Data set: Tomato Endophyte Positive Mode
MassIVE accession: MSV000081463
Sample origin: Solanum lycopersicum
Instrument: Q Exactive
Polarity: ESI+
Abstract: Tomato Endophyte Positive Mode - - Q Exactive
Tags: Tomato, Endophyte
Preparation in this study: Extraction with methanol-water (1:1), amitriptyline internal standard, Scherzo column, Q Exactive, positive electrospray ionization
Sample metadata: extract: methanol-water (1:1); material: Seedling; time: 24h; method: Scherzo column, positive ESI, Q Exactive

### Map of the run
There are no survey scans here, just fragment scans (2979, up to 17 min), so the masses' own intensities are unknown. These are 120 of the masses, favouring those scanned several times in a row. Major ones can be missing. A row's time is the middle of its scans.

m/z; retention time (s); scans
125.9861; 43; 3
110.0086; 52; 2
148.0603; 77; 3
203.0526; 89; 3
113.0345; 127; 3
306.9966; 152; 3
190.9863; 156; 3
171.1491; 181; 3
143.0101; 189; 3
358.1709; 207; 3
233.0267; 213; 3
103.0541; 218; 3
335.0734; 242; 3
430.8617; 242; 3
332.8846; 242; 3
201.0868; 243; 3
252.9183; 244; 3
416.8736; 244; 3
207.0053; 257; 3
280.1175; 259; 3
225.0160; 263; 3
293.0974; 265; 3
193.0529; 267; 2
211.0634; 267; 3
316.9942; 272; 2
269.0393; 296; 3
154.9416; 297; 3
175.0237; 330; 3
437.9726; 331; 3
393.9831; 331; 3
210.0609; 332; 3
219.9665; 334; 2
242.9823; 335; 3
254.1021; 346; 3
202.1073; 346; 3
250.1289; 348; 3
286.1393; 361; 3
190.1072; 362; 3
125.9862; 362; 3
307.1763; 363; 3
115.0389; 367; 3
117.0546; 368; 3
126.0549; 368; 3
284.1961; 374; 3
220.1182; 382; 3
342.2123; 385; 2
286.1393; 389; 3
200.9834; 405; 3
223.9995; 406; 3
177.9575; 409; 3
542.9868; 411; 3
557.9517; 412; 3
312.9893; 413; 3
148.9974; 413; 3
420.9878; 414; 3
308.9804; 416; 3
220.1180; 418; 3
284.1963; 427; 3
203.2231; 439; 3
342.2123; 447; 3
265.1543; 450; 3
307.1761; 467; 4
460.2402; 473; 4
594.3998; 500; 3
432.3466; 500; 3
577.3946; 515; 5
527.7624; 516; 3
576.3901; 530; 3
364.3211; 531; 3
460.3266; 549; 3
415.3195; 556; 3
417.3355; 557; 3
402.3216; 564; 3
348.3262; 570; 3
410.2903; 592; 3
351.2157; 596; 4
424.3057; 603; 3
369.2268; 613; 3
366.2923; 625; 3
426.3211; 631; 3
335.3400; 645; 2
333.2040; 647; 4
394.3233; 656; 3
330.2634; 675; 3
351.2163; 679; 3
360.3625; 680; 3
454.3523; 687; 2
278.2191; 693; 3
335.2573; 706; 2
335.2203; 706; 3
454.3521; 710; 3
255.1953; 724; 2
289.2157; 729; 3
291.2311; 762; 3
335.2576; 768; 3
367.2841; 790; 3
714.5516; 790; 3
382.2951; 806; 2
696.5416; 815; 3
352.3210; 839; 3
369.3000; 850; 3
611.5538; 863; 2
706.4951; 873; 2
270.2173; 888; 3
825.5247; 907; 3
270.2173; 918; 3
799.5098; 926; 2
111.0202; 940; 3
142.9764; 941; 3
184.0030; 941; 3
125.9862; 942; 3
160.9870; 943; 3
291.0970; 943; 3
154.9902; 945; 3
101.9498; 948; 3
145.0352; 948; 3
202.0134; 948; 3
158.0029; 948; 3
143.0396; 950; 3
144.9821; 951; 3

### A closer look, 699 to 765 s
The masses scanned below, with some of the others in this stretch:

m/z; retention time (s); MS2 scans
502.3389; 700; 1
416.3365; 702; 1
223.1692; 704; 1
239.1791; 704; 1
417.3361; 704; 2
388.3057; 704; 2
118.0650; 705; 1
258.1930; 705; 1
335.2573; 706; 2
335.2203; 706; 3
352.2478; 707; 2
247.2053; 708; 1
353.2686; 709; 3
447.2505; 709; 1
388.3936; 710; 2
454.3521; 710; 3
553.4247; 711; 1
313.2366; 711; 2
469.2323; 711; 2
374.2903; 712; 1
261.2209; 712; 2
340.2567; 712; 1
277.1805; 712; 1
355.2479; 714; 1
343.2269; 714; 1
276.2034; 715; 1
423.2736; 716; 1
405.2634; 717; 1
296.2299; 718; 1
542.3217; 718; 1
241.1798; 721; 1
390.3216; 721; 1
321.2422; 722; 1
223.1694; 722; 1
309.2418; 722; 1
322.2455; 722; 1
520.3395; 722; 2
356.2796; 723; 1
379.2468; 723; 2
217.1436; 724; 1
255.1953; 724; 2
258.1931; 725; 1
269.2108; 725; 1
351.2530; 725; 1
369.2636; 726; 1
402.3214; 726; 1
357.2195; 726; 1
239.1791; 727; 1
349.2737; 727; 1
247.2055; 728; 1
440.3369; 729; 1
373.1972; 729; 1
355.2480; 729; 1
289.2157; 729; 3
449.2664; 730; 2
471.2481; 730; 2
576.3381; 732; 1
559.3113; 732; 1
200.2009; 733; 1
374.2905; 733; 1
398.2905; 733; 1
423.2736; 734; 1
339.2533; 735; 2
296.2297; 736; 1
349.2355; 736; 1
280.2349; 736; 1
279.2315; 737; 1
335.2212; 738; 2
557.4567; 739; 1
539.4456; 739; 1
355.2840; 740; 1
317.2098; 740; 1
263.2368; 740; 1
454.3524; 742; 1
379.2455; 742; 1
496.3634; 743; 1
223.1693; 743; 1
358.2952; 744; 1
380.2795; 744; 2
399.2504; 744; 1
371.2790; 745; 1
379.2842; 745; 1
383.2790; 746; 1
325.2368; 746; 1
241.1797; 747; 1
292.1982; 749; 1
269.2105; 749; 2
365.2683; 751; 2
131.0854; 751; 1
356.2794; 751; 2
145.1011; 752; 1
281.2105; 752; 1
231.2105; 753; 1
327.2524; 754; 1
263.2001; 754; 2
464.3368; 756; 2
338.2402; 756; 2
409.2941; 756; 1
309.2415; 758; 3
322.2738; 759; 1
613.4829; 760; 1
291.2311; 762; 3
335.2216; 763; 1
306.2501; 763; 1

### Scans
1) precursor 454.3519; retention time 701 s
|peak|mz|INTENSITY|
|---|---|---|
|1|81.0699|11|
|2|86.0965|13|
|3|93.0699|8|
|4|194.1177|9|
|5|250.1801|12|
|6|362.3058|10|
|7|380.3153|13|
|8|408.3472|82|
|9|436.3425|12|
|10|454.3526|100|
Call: Ion C26H48NO5+, likely [M+H]+ of C26H47NO5; structure open. (p = 0.75).
Peaks: 454.3526 C26H48NO5+ (precursor); 436.3425 C26H46NO4+ (loss of H2O); 408.3472 C25H46NO3+ (loss of CH2O2); 380.3153 C23H42NO3+ (loss of C3H6O2); 362.3058 C23H40NO2+ (loss of C3H8O3); 250.1801 C15H24NO2+; 194.1177 C11H16NO2+; 93.0699 C7H9+; 86.0965 C5H12N+; 81.0699 C6H9+

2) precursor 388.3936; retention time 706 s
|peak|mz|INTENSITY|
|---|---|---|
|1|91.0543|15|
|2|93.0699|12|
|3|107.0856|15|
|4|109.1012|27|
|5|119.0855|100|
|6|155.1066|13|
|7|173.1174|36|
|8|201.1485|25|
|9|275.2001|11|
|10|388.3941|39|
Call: Tentative composition C27H50N+. (p = 0.51).
Possible structures for C27H50N [M]+ (probability): 44% (4-ethylphenyl)methyl-hexadecyl-dimethylazanium, CCCCCCCCCCCCCCCC[N+](C)(C)Cc1ccc(CC)cc1; 56% other
Peaks: 388.3941 C27H50N+ (precursor); 119.0855 C9H11+; 109.1012 C8H13+; 107.0856 C8H11+; 93.0699 C7H9+; 91.0543 C7H7+

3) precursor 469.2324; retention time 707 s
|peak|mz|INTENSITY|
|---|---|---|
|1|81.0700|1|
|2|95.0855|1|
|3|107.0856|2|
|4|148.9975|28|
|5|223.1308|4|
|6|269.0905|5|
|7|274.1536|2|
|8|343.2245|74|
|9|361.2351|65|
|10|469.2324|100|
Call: Tentative composition C22H39NaO7P+. This ion alone may not settle the call. (p = 0.52).
Peaks: 469.2324 C22H39NaO7P+ (precursor); 361.2351 C20H34NaO4+; 269.0905 C11H19NaO4P+; 223.1308 C11H20NaO3+; 148.9975 C2H7NaO4P+

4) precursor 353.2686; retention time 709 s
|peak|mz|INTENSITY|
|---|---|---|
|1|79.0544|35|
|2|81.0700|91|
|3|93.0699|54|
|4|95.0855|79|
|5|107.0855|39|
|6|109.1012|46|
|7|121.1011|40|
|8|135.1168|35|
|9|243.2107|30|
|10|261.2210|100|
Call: A weak lead: MG 18:3, C21H36O4, [M+H]+. (p = 0.57).
Peaks: 261.2210 C18H29O+ (loss of C3H8O3); 243.2107 C18H27+; 135.1168 C10H15+; 121.1011 C9H13+; 109.1012 C8H13+; 107.0855 C8H11+; 95.0855 C7H11+; 93.0699 C7H9+; 81.0700 C6H9+; 79.0544 C6H7+

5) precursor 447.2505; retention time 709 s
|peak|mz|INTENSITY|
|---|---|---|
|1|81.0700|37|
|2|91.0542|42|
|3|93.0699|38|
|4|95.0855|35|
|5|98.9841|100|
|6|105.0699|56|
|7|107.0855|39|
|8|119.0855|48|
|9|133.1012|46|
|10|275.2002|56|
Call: Tentative composition C22H40O7P+. A better scan would help confirm this. (p = 0.76).
Peaks: 275.2002 C18H27O2+; 133.1012 C10H13+; 119.0855 C9H11+; 107.0855 C8H11+; 105.0699 C8H9+; 98.9841 H4O4P+; 95.0855 C7H11+; 93.0699 C7H9+; 91.0542 C7H7+; 81.0700 C6H9+

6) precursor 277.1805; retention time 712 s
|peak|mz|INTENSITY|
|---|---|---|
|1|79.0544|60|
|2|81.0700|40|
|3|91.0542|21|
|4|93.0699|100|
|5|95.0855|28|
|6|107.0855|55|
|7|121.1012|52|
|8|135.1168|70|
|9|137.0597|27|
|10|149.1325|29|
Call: Tentative composition C17H25O3+. (p = 0.79).
Peaks: 149.1325 C11H17+; 137.0597 C8H9O2+; 135.1168 C10H15+; 121.1012 C9H13+; 107.0855 C8H11+; 95.0855 C7H11+; 93.0699 C7H9+; 91.0542 C7H7+; 81.0700 C6H9+; 79.0544 C6H7+

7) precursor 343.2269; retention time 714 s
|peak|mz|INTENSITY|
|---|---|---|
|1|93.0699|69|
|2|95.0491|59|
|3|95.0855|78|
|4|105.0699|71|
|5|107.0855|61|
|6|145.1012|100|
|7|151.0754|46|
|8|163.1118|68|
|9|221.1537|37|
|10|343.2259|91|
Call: The ion is C22H31O3+. (p = 1.00).
Peaks: 343.2259 C22H31O3+ (precursor); 221.1537 C14H21O2+; 163.1118 C11H15O+; 151.0754 C9H11O2+; 145.1012 C11H13+; 107.0855 C8H11+; 105.0699 C8H9+; 95.0855 C7H11+; 95.0491 C6H7O+; 93.0699 C7H9+

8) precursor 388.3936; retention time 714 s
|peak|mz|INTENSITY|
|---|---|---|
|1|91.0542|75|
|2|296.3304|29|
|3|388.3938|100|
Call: [M]+ of C27H50N: N-Benzyldimethylstearyl ammonium, CCCCCCCCCCCCCCCCCC[N+](C)(C)Cc1ccccc1, or an isomer much like it. (p = 0.96).
Peaks: 388.3938 C27H50N+ (precursor); 296.3304 C20H42N+ (loss of C7H8); 91.0542 C7H7+

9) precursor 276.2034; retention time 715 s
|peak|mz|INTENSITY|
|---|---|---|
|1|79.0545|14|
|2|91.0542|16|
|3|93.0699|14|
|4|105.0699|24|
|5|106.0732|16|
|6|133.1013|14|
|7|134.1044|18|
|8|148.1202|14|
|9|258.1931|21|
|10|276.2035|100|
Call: The ion is C18H27O2+. The selected precursor is its M+1 isotope peak. (p = 0.94)

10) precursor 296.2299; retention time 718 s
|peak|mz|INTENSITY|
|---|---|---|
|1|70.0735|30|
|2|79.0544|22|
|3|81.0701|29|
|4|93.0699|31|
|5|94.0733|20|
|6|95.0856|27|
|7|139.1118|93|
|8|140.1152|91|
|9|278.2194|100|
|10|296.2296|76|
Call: The ion is C18H31O3+. The selected precursor is its M+1 isotope peak.

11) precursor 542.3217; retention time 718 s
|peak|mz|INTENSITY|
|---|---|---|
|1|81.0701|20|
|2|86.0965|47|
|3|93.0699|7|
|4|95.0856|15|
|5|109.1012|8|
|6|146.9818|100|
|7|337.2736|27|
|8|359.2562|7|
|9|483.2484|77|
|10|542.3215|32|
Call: Ion C26H50NNaO7P+, likely [M+Na]+ of C26H50NO7P; structure open. (p = 0.98). Likely class: Glycerophospholipids.
Peaks: 542.3215 C26H50NNaO7P+ (precursor); 483.2484 C23H41NaO7P+ (loss of C3H9N); 359.2562 C21H36NaO3+; 337.2736 C21H37O3+; 146.9818 C2H5NaO4P+; 109.1012 C8H13+; 95.0856 C7H11+; 93.0699 C7H9+; 86.0965 C5H12N+; 81.0701 C6H9+

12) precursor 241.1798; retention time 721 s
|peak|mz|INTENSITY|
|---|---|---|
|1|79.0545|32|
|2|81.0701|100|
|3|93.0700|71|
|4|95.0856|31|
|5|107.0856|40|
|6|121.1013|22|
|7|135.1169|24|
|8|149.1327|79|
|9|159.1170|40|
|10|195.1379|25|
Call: A weak lead: FA 12:2;O ethyl ester, C14H24O3, [M+H]+. (p = 0.58).
Peaks: 195.1379 C12H19O2+ (loss of C2H6O); 159.1170 C12H15+; 149.1327 C11H17+ (loss of C3H8O3); 135.1169 C10H15+; 121.1013 C9H13+; 107.0856 C8H11+; 95.0856 C7H11+; 93.0700 C7H9+; 81.0701 C6H9+; 79.0545 C6H7+

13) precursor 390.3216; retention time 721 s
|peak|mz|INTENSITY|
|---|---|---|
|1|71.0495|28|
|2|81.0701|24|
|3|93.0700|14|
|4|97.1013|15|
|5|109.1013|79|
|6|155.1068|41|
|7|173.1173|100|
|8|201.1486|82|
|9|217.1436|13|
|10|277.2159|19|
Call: Ion C21H44NO5+, likely [M+NH4]+ of C21H40O5; structure open. (p = 0.93).
Peaks: 277.2159 C18H29O2+; 217.1436 C11H21O4+; 201.1486 C11H21O3+; 173.1173 C9H17O3+; 155.1068 C9H15O2+; 109.1013 C8H13+; 97.1013 C7H13+; 93.0700 C7H9+; 81.0701 C6H9+; 71.0495 C4H7O+

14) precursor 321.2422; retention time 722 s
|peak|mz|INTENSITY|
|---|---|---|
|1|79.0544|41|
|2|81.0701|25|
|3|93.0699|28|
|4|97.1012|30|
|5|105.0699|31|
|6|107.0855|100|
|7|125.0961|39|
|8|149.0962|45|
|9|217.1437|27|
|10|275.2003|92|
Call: A weak lead: FA 18:4;O ethyl ester, C20H32O3, [M+H]+. (p = 0.69).
Peaks: 275.2003 C18H27O2+ (loss of C2H6O); 149.0962 C10H13O+; 125.0961 C8H13O+; 107.0855 C8H11+; 105.0699 C8H9+; 97.1012 C7H13+; 93.0699 C7H9+; 81.0701 C6H9+; 79.0544 C6H7+

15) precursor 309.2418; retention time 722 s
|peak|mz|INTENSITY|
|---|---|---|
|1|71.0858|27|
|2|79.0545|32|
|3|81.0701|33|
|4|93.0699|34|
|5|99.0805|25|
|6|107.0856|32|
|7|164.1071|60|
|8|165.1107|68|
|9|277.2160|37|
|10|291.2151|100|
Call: The ion is C19H33O3+. A better scan would help confirm this. (p = 0.98).
Peaks: 277.2160 C18H29O2+ (loss of CH4O); 107.0856 C8H11+; 99.0805 C6H11O+; 93.0699 C7H9+; 81.0701 C6H9+; 79.0545 C6H7+; 71.0858 C5H11+

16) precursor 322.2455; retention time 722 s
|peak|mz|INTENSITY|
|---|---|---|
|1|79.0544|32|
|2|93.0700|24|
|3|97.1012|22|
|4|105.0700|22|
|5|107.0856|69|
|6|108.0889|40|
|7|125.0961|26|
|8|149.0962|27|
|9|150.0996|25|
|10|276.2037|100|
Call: The ion is C20H33O3+. The selected precursor is its M+1 isotope peak. (p = 0.98)

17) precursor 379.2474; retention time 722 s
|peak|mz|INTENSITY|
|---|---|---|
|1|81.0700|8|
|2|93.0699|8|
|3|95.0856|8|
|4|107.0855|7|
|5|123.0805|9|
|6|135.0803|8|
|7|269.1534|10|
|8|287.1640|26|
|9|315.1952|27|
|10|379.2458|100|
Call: Tentative composition C20H36NaO5+. A better scan would help confirm this. (p = 0.67).
Peaks: 379.2458 C20H36NaO5+ (precursor); 135.0803 C9H11O+; 123.0805 C8H11O+; 107.0855 C8H11+; 95.0856 C7H11+; 93.0699 C7H9+; 81.0700 C6H9+

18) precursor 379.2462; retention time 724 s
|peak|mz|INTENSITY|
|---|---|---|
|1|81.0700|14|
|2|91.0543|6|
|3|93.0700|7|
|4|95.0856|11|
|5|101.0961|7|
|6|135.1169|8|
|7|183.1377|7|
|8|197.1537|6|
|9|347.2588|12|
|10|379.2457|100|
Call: Ion C20H36NaO5+, likely [M+Na]+ of C20H36O5; structure open. A better scan would help confirm this. (p = 0.75).
Peaks: 379.2457 C20H36NaO5+ (precursor); 197.1537 C12H21O2+; 183.1377 C11H19O2+; 135.1169 C10H15+; 101.0961 C6H13O+; 95.0856 C7H11+; 93.0700 C7H9+; 91.0543 C7H7+; 81.0700 C6H9+

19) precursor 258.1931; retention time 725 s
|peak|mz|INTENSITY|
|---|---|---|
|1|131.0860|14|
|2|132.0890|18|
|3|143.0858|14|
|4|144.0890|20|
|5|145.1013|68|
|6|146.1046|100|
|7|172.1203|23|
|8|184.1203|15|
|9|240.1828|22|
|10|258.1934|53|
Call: Tentative composition C18H25O+. The selected precursor is its M+1 isotope peak.

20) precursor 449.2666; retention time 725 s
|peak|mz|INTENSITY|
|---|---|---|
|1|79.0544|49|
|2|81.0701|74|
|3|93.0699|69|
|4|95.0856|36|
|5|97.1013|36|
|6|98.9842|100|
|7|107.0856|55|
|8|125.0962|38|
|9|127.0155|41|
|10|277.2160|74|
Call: Tentative composition C22H42O7P+. This ion alone may not settle the call. (p = 0.54).
Peaks: 277.2160 C18H29O2+; 127.0155 C2H8O4P+; 125.0962 C8H13O+; 107.0856 C8H11+; 98.9842 H4O4P+; 97.1013 C7H13+; 95.0856 C7H11+; 93.0699 C7H9+; 81.0701 C6H9+; 79.0544 C6H7+

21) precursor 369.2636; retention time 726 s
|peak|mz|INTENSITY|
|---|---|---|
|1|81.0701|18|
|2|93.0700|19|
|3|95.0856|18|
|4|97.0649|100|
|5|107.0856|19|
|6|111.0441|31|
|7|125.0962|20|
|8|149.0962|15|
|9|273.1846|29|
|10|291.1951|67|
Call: The ion is C21H37O5+. (p = 1.00).
Peaks: 291.1951 C18H27O3+; 273.1846 C18H25O2+; 149.0962 C10H13O+; 125.0962 C8H13O+; 111.0441 C6H7O2+; 107.0856 C8H11+; 97.0649 C6H9O+; 95.0856 C7H11+; 93.0700 C7H9+; 81.0701 C6H9+

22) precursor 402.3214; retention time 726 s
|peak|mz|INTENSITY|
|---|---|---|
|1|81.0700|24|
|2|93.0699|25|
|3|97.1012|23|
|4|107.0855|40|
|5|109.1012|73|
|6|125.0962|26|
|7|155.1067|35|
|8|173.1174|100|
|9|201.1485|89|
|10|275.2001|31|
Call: Tentative composition C22H44NO5+. (p = 0.50).
Peaks: 201.1485 C11H21O3+; 173.1174 C9H17O3+; 155.1067 C9H15O2+; 125.0962 C8H13O+; 109.1012 C8H13+; 107.0855 C8H11+; 97.1012 C7H13+; 93.0699 C7H9+; 81.0700 C6H9+

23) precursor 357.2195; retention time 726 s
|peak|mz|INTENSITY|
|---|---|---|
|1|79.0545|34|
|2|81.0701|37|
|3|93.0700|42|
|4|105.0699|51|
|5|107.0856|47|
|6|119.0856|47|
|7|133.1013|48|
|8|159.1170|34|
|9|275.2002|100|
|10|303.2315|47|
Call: Fragments with one fitting formula: 159.1170 C12H15+, 133.1013 C10H13+, 119.0856 C9H11+, 107.0856 C8H11+, 105.0699 C8H9+, 93.0700 C7H9+, 81.0701 C6H9+, 79.0545 C6H7+. Formula candidates: C18H33N2O3S+, score 0.09. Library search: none. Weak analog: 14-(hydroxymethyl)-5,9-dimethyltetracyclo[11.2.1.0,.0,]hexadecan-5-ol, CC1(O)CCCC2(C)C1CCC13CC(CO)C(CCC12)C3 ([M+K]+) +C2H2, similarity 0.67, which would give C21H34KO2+.

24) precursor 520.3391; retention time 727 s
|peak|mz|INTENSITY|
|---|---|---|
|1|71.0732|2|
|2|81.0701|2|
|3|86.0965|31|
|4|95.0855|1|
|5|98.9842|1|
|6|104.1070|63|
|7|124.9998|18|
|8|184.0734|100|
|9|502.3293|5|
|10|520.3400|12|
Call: Elutes with scan 11, and together they fit one molecule, C26H50NO7P, as [M+Na]+ there and [M+H]+ here. Lipid: LPC 18:2 (C26H50NO7P, [M+H]+).
Peaks: 520.3400 C26H51NO7P+ (precursor); 502.3293 C26H49NO6P+ (loss of H2O); 184.0734 C5H15NO4P+; 124.9998 C2H6O4P+; 104.1070 C5H14NO+; 86.0965 C5H12N+

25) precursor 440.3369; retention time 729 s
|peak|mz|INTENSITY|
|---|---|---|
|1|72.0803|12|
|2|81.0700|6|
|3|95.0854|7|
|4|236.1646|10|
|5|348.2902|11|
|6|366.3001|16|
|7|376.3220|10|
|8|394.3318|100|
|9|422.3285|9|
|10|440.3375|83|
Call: The ion is C25H46NO5+. (p = 0.97).
Peaks: 440.3375 C25H46NO5+ (precursor); 422.3285 C25H44NO4+ (loss of H2O); 394.3318 C24H44NO3+ (loss of CH2O2); 376.3220 C24H42NO2+ (loss of CH2O2 + H2O); 366.3001 C22H40NO3+ (loss of C3H6O2); 348.2902 C22H38NO2+ (loss of C3H8O3); 236.1646 C14H22NO2+; 95.0854 C7H11+; 81.0700 C6H9+; 72.0803 C4H10N+

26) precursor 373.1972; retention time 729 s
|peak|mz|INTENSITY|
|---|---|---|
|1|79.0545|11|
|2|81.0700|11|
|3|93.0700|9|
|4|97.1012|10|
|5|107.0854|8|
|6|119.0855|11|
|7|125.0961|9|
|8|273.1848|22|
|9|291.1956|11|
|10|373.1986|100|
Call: Tentative composition C20H30NaO5+. This ion alone may not settle the call. (p = 0.89).
Peaks: 373.1986 C20H30NaO5+ (precursor); 291.1956 C18H27O3+ (loss of C2H3NaO2); 273.1848 C18H25O2+; 125.0961 C8H13O+; 119.0855 C9H11+; 107.0854 C8H11+; 97.1012 C7H13+; 93.0700 C7H9+; 81.0700 C6H9+; 79.0545 C6H7+

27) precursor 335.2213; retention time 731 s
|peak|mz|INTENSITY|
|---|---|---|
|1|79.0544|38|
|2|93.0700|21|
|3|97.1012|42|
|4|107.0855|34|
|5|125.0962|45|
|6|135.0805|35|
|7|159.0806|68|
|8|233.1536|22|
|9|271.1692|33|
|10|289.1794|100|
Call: A weak lead: FA 18:5;O2 ethyl ester, C20H30O4, [M+H]+. (p = 0.75).
Peaks: 289.1794 C18H25O3+ (loss of C2H6O); 271.1692 C18H23O2+; 233.1536 C15H21O2+; 159.0806 C11H11O+; 135.0805 C9H11O+; 125.0962 C8H13O+; 107.0855 C8H11+; 97.1012 C7H13+; 93.0700 C7H9+; 79.0544 C6H7+

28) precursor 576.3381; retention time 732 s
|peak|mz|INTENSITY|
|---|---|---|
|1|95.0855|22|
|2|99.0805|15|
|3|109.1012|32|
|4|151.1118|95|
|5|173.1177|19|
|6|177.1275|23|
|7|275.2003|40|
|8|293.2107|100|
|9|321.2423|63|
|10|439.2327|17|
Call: Tentative composition C28H50NO11+. This ion alone may not settle the call. (p = 0.73).
Peaks: 321.2423 C20H33O3+; 293.2107 C18H29O3+; 275.2003 C18H27O2+; 177.1275 C12H17O+; 173.1177 C9H17O3+; 151.1118 C10H15O+; 109.1012 C8H13+; 99.0805 C6H11O+; 95.0855 C7H11+

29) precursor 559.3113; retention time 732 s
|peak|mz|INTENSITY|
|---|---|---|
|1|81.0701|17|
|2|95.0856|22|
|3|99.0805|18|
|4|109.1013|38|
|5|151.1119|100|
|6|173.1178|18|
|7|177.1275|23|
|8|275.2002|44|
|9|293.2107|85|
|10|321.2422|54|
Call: Tentative composition C28H47O11+. (p = 0.78).
Peaks: 321.2422 C20H33O3+; 293.2107 C18H29O3+; 275.2002 C18H27O2+; 177.1275 C12H17O+; 173.1178 C9H17O3+; 151.1119 C10H15O+; 109.1013 C8H13+; 99.0805 C6H11O+; 95.0856 C7H11+; 81.0701 C6H9+

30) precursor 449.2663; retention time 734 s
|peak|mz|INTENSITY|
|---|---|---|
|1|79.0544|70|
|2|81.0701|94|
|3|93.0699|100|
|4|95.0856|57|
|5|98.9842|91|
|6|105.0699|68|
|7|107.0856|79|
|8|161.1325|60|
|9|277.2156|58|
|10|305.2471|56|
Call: Fragments with one fitting formula: 161.1325 C12H17+, 107.0856 C8H11+, 105.0699 C8H9+, 95.0856 C7H11+, 93.0699 C7H9+, 81.0701 C6H9+, 79.0544 C6H7+. Formula candidates: C22H42O7P+, score 0.35. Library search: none.

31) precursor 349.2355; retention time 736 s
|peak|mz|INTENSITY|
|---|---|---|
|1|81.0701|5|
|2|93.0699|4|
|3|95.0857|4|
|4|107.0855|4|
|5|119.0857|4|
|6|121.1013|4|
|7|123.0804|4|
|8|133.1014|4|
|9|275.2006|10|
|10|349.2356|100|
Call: Ion C19H34NaO4+, likely [M+Na]+ of C19H34O4; structure open. (p = 0.92). Likely class: Fatty Acyls. This ion alone may not settle the call.
Peaks: 349.2356 C19H34NaO4+ (precursor); 275.2006 C18H27O2+; 133.1014 C10H13+; 123.0804 C8H11O+; 121.1013 C9H13+; 119.0857 C9H11+; 107.0855 C8H11+; 95.0857 C7H11+; 93.0699 C7H9+; 81.0701 C6H9+

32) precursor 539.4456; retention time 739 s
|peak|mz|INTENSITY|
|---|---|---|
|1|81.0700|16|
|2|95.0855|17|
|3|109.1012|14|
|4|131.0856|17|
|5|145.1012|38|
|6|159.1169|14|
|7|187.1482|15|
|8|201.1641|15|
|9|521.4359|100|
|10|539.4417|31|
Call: Tentative composition C36H59O3+. (p = 0.78).
Peaks: 539.4417 C36H59O3+ (precursor); 521.4359 C36H57O2+ (loss of H2O); 201.1641 C15H21+; 187.1482 C14H19+; 159.1169 C12H15+; 145.1012 C11H13+; 131.0856 C10H11+; 109.1012 C8H13+; 95.0855 C7H11+; 81.0700 C6H9+

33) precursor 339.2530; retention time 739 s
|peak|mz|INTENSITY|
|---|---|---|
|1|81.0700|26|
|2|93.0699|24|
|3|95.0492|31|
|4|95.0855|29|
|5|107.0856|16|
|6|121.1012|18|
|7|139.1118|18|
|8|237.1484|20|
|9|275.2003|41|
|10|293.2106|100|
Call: A weak lead: FA 18:3;O2 ethyl ester, C20H34O4, [M+H]+. (p = 0.50).
Peaks: 293.2106 C18H29O3+ (loss of C2H6O); 275.2003 C18H27O2+; 237.1484 C14H21O3+; 139.1118 C9H15O+; 121.1012 C9H13+; 107.0856 C8H11+; 95.0855 C7H11+; 95.0492 C6H7O+; 93.0699 C7H9+; 81.0700 C6H9+

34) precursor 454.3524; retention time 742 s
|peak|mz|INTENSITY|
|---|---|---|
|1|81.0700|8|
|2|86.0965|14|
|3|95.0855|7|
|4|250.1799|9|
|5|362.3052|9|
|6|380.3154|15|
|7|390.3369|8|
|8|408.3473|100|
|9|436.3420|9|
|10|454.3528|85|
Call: Ion C26H48NO5+, likely [M+H]+ of C26H47NO5; structure open. (p = 0.75).
Peaks: 454.3528 C26H48NO5+ (precursor); 436.3420 C26H46NO4+ (loss of H2O); 408.3473 C25H46NO3+ (loss of CH2O2); 390.3369 C25H44NO2+ (loss of CH2O2 + H2O); 380.3154 C23H42NO3+ (loss of C3H6O2); 362.3052 C23H40NO2+ (loss of C3H8O3); 250.1799 C15H24NO2+; 95.0855 C7H11+; 86.0965 C5H12N+; 81.0700 C6H9+

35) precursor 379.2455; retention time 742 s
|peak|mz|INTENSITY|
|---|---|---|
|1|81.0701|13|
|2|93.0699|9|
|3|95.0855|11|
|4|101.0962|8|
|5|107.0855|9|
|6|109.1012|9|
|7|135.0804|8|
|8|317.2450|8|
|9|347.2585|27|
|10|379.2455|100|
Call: Tentative composition C20H36NaO5+. (p = 0.69).
Possible structures for C20H36O5 [M+Na]+ (probability): 9% CCC1OC(=O)C(C)C(O)C(C)C(O)C(C)CC(C)C(=O)CCC1C; 6% CCC1OC(=O)C(C)C(O)C(C)C(O)C(C)CCC(=O)C(C)CC1C; 5% CCC1OC(=O)C(C)C(O)C(C)CC(C)CC(C)C(=O)CC(O)C1C; 4% CCC1OC(=O)C(C)C(O)C(C)CC(C)CCC(=O)C(C)C(O)C1C; 76% other
Peaks: 379.2455 C20H36NaO5+ (precursor); 317.2450 C19H34NaO2+ (loss of CH2O3); 135.0804 C9H11O+; 109.1012 C8H13+; 107.0855 C8H11+; 101.0962 C6H13O+; 95.0855 C7H11+; 93.0699 C7H9+; 81.0701 C6H9+

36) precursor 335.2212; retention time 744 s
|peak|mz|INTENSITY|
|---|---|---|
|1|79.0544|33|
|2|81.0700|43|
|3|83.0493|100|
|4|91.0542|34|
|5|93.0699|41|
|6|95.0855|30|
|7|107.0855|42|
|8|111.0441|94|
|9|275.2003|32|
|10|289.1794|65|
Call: The ion is C20H31O4+. (p = 1.00).
Peaks: 289.1794 C18H25O3+ (loss of C2H6O); 275.2003 C18H27O2+ (loss of C2H4O2); 111.0441 C6H7O2+; 107.0855 C8H11+; 95.0855 C7H11+; 93.0699 C7H9+; 91.0542 C7H7+; 83.0493 C5H7O+; 81.0700 C6H9+; 79.0544 C6H7+

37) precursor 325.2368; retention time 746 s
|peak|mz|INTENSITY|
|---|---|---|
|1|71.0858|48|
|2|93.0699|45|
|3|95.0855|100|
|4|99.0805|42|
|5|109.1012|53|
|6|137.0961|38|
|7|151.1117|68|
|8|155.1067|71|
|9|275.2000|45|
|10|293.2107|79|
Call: A weak lead: FA 18:3;O2 methyl ester, C19H32O4, [M+H]+. (p = 0.52).
Peaks: 293.2107 C18H29O3+ (loss of CH4O); 275.2000 C18H27O2+; 155.1067 C9H15O2+; 151.1117 C10H15O+; 137.0961 C9H13O+; 109.1012 C8H13+; 99.0805 C6H11O+; 95.0855 C7H11+; 93.0699 C7H9+; 71.0858 C5H11+

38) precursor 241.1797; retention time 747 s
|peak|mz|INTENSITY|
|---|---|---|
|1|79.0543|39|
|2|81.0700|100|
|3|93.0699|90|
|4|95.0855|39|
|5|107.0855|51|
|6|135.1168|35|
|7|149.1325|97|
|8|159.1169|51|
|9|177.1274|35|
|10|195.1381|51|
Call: A weak lead: FA 12:2;O ethyl ester, C14H24O3, [M+H]+. (p = 0.58).
Peaks: 195.1381 C12H19O2+ (loss of C2H6O); 177.1274 C12H17O+; 159.1169 C12H15+; 149.1325 C11H17+ (loss of C3H8O3); 135.1168 C10H15+; 107.0855 C8H11+; 95.0855 C7H11+; 93.0699 C7H9+; 81.0700 C6H9+; 79.0543 C6H7+

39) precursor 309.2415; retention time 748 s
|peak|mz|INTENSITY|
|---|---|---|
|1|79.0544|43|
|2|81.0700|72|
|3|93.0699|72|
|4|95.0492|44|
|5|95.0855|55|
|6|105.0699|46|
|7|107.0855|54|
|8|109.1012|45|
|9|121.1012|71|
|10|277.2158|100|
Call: Probably FA 18:3;O methyl ester, C19H32O3, as [M+H]+. (p = 0.73).
Peaks: 277.2158 C18H29O2+ (loss of CH4O); 121.1012 C9H13+; 109.1012 C8H13+; 107.0855 C8H11+; 105.0699 C8H9+; 95.0855 C7H11+; 95.0492 C6H7O+; 93.0699 C7H9+; 81.0700 C6H9+; 79.0544 C6H7+

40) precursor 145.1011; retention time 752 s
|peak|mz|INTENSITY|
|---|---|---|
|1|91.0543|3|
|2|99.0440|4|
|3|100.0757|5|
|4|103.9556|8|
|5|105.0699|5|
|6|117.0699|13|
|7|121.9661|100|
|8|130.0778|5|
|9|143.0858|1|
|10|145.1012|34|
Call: Tentative composition C11H13+. May be an in-source fragment. Much of the strong signal is not assigned to this ion.

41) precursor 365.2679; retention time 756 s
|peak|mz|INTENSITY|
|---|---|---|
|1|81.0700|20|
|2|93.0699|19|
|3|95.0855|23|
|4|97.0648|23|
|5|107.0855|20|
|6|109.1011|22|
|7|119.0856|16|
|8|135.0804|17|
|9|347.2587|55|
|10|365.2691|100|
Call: A weak lead: FA 20:4;O2 ethyl ester, C22H36O4, [M+H]+. (p = 0.58).
Peaks: 365.2691 C22H37O4+ (precursor); 347.2587 C22H35O3+ (loss of H2O); 135.0804 C9H11O+; 119.0856 C9H11+; 109.1011 C8H13+; 107.0855 C8H11+; 97.0648 C6H9O+; 95.0855 C7H11+; 93.0699 C7H9+; 81.0700 C6H9+

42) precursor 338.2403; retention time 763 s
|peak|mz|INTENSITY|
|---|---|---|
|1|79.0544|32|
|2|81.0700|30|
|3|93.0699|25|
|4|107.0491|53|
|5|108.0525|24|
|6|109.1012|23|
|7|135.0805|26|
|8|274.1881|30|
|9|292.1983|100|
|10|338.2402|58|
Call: Ion C20H33O4+, likely [M+H]+ of C20H32O4; structure open. The selected precursor is its M+1 isotope peak. (p = 0.72)

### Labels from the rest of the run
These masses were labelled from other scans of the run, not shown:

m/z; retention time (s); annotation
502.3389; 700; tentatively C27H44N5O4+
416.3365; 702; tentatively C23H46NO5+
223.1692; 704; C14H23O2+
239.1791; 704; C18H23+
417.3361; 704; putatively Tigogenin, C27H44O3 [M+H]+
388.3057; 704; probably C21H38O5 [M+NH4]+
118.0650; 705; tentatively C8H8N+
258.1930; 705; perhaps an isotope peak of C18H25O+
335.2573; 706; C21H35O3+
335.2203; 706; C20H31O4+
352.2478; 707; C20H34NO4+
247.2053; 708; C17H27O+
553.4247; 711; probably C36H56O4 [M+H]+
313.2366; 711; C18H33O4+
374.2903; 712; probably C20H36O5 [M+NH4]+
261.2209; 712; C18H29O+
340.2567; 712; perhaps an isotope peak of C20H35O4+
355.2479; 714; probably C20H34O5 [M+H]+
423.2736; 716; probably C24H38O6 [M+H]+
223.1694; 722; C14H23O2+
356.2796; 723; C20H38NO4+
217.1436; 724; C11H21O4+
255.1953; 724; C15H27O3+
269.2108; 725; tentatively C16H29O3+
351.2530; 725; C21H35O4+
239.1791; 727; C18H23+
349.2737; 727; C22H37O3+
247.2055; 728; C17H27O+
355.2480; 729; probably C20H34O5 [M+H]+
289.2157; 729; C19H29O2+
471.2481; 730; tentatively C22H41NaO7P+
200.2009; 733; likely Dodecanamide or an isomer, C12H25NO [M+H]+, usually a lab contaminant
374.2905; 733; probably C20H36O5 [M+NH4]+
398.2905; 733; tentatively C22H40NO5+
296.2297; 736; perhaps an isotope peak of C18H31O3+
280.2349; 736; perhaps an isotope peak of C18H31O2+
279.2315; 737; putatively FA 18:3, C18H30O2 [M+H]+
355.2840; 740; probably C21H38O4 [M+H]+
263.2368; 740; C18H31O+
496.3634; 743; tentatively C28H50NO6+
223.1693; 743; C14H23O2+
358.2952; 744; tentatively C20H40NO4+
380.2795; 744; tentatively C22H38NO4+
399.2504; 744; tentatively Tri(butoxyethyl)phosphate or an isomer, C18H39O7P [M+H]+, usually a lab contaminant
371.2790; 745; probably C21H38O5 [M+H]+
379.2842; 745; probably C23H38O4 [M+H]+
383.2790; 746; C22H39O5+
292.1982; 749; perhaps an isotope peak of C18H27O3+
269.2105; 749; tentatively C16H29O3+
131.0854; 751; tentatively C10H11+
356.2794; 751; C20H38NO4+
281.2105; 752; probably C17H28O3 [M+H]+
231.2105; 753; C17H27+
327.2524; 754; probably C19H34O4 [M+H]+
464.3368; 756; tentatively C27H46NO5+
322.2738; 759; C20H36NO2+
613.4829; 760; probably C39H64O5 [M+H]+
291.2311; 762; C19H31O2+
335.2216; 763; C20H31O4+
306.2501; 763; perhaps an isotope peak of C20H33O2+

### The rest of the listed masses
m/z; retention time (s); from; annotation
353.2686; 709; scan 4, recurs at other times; tentatively MG 18:3, C21H36O4 [M+H]+ (perhaps background, or a peak's tail)
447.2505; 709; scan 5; tentatively C22H40O7P+
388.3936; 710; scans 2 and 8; N-Benzyldimethylstearyl ammonium or an isomer, C27H50N [M]+, usually a lab contaminant
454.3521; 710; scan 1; probably C26H47NO5 [M+H]+
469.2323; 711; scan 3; tentatively C22H39NaO7P+
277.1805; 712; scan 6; tentatively C17H25O3+
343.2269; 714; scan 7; C22H31O3+
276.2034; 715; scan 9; perhaps an isotope peak of C18H27O2+
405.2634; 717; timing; probably [M+H-H2O]+ of the molecule that gives 423.2736 (C24H38O6)
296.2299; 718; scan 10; perhaps an isotope peak of C18H31O3+
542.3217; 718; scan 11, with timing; probably [M+Na]+ of the molecule that gives 520.3395 (LPC 18:2)
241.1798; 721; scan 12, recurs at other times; tentatively FA 12:2;O ethyl ester, C14H24O3 [M+H]+ (perhaps background, or a peak's tail)
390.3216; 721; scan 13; probably C21H40O5 [M+NH4]+
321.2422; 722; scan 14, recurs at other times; tentatively FA 18:4;O ethyl ester, C20H32O3 [M+H]+ (perhaps background, or a peak's tail)
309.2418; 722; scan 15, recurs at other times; probably C19H33O3+ (perhaps background, or a peak's tail)
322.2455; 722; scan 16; perhaps an isotope peak of C20H33O3+
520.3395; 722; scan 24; LPC 18:2, C26H50NO7P [M+H]+
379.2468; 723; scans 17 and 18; probably C20H36O5 [M+Na]+
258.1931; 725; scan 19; perhaps an isotope peak of C18H25O+
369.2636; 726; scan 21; C21H37O5+
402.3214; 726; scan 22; tentatively C22H44NO5+
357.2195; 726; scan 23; unknown
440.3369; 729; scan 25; C25H46NO5+
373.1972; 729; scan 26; tentatively C20H30NaO5+
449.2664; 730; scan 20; tentatively C22H42O7P+
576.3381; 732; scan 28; tentatively C28H50NO11+
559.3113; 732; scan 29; tentatively C28H47O11+
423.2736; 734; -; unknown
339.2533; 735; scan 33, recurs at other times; tentatively FA 18:3;O2 ethyl ester, C20H34O4 [M+H]+ (perhaps background, or a peak's tail)
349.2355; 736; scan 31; probably C19H34O4 [M+Na]+
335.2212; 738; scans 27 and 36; tentatively FA 18:5;O2 ethyl ester, C20H30O4 [M+H]+
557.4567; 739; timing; probably [2M+H]+ of the molecule that gives 279.2315 (putatively FA 18:3)
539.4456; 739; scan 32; tentatively C36H59O3+
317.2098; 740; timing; probably [M+H-H2O]+ of the molecule that gives 335.2212 (tentatively FA 18:5;O2 ethyl ester)
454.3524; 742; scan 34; probably C26H47NO5 [M+H]+
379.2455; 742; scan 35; tentatively C20H36NaO5+
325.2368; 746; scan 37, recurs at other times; tentatively FA 18:3;O2 methyl ester, C19H32O4 [M+H]+ (perhaps background, or a peak's tail)
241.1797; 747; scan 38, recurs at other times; tentatively FA 12:2;O ethyl ester, C14H24O3 [M+H]+ (perhaps background, or a peak's tail)
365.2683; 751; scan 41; tentatively FA 20:4;O2 ethyl ester, C22H36O4 [M+H]+
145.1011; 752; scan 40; tentatively C11H13+ (the spectrum may be mixed)
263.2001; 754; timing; probably [M+H-H2O]+ of the molecule that gives 281.2105 (C17H28O3)
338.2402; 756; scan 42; perhaps an isotope peak of C20H33O4+
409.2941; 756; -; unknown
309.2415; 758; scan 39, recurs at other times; likely FA 18:3;O methyl ester, C19H32O3 [M+H]+ (perhaps background, or a peak's tail)

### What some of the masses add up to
- At 716 s, 2 masses probably come from one molecule, C24H38O6: 423.2736 [M+H]+ and 405.2634 [M+H-H2O]+.
- At 722 s, 2 masses probably come from one molecule, LPC 18:2 (C26H50NO7P): 520.3395 [M+H]+ and 542.3217 [M+Na]+.
- At 737 s, 2 masses probably come from one molecule, putatively FA 18:3 (C18H30O2): 279.2315 [M+H]+ and 557.4567 [2M+H]+.
- At 738 s, 2 masses probably come from one molecule, tentatively FA 18:5;O2 ethyl ester (C20H30O4): 335.2212 [M+H]+ and 317.2098 [M+H-H2O]+.
- At 752 s, 2 masses probably come from one molecule, C17H28O3: 281.2105 [M+H]+ and 263.2001 [M+H-H2O]+.